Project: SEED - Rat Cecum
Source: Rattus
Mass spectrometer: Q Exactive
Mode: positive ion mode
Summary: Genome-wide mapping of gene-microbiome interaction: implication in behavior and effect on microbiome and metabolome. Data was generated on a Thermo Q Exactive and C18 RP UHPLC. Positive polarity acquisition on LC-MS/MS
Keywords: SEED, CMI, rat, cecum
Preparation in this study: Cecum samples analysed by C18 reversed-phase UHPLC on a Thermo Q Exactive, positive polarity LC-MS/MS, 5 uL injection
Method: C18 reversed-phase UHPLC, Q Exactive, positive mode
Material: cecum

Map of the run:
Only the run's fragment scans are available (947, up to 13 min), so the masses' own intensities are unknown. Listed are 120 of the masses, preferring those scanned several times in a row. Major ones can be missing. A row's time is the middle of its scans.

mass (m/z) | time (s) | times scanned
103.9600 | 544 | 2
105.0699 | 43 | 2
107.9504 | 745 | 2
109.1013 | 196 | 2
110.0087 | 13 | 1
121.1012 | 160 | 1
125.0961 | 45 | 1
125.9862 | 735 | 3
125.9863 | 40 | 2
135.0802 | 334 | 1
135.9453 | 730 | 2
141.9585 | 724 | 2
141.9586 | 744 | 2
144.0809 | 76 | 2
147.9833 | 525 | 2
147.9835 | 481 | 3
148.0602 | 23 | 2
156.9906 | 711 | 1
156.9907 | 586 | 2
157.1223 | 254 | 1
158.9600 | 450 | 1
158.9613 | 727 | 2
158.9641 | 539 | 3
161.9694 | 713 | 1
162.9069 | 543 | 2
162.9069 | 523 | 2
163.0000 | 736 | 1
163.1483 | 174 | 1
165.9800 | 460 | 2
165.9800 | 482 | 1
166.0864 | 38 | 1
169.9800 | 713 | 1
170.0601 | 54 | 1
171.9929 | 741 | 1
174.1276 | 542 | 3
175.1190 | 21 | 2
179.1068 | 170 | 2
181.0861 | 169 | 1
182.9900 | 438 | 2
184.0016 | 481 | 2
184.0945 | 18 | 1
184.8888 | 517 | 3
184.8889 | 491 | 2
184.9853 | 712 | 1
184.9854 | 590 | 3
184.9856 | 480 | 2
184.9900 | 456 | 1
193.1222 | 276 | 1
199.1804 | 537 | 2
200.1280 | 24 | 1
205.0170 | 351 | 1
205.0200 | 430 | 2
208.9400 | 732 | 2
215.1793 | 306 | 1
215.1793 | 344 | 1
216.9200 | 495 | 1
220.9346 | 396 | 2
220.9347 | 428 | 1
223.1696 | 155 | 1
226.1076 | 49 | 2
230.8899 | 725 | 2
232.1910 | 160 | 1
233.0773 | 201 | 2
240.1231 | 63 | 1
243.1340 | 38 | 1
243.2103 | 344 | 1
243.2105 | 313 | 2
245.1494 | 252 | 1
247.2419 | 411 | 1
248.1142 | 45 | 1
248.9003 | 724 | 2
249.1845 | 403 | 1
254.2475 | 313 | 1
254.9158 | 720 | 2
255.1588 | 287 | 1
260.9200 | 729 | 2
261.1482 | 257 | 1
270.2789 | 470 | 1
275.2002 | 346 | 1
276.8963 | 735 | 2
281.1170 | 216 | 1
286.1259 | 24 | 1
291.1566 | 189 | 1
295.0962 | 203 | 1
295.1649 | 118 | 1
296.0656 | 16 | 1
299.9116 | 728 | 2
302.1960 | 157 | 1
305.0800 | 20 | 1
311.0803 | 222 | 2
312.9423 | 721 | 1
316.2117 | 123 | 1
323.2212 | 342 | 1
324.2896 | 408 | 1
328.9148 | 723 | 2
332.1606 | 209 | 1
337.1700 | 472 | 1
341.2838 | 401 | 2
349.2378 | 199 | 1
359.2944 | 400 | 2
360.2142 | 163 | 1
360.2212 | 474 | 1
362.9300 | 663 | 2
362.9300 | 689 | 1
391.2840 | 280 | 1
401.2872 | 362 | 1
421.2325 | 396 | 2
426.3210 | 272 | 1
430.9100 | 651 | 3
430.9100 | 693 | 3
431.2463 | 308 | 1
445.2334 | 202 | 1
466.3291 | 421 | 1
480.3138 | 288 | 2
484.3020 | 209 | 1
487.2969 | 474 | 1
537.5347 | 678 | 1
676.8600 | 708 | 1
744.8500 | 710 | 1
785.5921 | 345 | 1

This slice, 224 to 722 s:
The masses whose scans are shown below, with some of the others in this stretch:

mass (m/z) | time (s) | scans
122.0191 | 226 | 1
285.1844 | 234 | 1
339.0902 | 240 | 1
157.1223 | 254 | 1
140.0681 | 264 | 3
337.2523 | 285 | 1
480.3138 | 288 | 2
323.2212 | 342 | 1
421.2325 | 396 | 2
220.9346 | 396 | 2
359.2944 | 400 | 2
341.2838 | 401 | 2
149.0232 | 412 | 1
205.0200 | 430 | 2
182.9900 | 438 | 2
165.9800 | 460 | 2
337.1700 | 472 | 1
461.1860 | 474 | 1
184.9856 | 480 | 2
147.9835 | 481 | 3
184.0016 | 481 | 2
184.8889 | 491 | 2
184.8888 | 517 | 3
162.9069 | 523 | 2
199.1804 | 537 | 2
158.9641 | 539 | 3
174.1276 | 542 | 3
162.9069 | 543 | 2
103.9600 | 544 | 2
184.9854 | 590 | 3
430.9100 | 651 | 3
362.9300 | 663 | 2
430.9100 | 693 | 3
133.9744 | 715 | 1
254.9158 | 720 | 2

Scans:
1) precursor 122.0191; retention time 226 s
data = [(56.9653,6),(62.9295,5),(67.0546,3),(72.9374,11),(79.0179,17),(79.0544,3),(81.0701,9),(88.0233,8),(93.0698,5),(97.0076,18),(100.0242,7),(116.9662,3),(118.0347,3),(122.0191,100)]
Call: No confident match or formula.

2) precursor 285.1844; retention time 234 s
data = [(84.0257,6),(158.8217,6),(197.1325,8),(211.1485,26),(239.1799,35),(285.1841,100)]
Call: C19H25O2+; most likely C19H24O2 as [M+H]+. No structure assigned. (p = 0.74).
Assigned peaks: 197.1325: C15H17+ (loss of C4H8O2); 211.1485: C16H19+ (loss of C3H6O2); 239.1799: C18H23+ (loss of CH2O2); 285.1841: precursor

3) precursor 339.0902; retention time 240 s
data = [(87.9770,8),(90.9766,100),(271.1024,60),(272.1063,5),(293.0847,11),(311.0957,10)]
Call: Mass differences fit CO to 311.0957, CH2O2 to 293.0847.

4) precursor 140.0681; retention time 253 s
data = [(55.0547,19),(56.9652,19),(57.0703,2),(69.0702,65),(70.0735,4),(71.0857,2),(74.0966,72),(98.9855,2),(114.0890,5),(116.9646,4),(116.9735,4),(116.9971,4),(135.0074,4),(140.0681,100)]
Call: The ion is C5H11NNaO2+.

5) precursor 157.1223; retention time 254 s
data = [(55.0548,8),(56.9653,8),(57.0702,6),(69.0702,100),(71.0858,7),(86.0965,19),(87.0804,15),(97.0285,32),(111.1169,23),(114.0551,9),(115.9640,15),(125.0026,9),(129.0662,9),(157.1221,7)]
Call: Mass differences fit CH2O2 to 111.1169. By mass alone: 111.1169 C8H15+, 87.0804 C5H11O+, 86.0965 C5H12N+, 71.0858 C5H11+, 69.0702 C5H9+, 57.0702 C4H9+, 55.0548 C4H7+. Often a marker: 86.0965 (leucine or isoleucine immonium); isomers are possible.

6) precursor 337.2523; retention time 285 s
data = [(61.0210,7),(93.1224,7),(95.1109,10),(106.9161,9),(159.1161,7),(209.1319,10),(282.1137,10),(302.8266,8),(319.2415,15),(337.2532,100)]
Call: The ion is C24H33O+. This scan alone may not settle the call.

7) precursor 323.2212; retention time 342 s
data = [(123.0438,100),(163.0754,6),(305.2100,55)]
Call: C19H31O4+; most likely C19H30O4 as [M+H]+. No structure assigned. (p = 0.89).
Ranked candidates for C19H30O4 [M+H]+: 11% O=C(O)CCCCCCCCCCCCc1ccc(O)c(O)c1 (in silico); 11% 13-(3,5-dihydroxyphenyl)-12-hydroxytridecan-6-one, CCCCCC(=O)CCCCCC(O)Cc1cc(O)cc(O)c1; 10% 1-(3,5-dihydroxyphenyl)-12-hydroxytridecan-2-one, CC(O)CCCCCCCCCC(=O)Cc1cc(O)cc(O)c1; 3% 1-(3,5-dihydroxyphenyl)-2-hydroxytridecan-6-one, CCCCCCCC(=O)CCCC(O)Cc1cc(O)cc(O)c1; 65% none of these
Assigned peaks: 123.0438: C7H7O2+; 163.0754: C10H11O2+ (loss of C9H20O2); 305.2100: C19H29O3+ (loss of H2O)

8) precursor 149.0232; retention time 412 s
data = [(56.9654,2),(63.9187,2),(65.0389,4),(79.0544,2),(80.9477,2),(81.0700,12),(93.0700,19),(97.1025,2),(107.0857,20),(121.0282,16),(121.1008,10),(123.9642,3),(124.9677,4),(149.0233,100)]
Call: The ion is C8H5O3+.

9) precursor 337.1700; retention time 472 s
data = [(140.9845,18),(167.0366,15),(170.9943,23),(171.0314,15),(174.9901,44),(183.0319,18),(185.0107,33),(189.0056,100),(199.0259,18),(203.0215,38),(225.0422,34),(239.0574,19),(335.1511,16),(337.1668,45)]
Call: Reads as nickel adduct ion (NiC15H35O2S+). (p = 0.66)

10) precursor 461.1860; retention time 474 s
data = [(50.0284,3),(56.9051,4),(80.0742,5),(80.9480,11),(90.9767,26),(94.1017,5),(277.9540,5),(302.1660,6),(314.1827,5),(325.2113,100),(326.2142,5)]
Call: Not annotated.

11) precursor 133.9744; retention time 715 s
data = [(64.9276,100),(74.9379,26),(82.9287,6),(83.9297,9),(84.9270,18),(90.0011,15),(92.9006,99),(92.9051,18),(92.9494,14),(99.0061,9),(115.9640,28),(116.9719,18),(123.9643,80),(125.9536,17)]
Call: Likely inorganic or metal-containing ion. (p = 0.80)

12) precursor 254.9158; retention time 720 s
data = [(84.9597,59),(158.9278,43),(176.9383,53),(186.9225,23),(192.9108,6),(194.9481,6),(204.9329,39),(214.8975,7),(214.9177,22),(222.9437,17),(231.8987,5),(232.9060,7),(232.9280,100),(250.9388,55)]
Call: Likely inorganic or metal-containing ion. (p = 0.80)

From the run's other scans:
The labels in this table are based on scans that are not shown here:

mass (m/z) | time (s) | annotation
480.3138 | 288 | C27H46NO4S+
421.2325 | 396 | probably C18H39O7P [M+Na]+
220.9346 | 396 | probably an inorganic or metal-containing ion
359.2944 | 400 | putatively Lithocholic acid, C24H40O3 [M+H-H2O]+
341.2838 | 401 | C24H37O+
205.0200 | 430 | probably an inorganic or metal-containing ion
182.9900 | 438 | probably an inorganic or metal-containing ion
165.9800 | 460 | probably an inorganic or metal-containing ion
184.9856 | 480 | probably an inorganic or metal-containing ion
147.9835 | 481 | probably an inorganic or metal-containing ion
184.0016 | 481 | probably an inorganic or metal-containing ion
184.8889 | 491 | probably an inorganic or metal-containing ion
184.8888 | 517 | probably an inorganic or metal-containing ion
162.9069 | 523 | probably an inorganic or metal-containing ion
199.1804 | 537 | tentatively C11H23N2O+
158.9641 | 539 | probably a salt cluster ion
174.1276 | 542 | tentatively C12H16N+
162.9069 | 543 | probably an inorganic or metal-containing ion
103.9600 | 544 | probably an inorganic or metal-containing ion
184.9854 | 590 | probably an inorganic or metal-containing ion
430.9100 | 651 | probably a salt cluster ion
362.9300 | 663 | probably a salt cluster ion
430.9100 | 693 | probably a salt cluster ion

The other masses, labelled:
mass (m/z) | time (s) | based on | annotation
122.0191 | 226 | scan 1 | no label
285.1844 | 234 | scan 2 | probably C19H24O2 [M+H]+
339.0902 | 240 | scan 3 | no label
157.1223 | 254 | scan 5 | no label
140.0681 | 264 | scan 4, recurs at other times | probably C5H11NNaO2+ (perhaps background, or a peak's tail)
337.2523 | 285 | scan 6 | probably C24H33O+
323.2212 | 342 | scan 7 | probably C19H30O4 [M+H]+
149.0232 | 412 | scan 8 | probably C8H5O3+
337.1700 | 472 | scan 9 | probably a nickel adduct ion
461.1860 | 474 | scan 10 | no label
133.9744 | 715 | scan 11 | probably an inorganic or metal-containing ion
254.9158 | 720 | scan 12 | probably an inorganic or metal-containing ion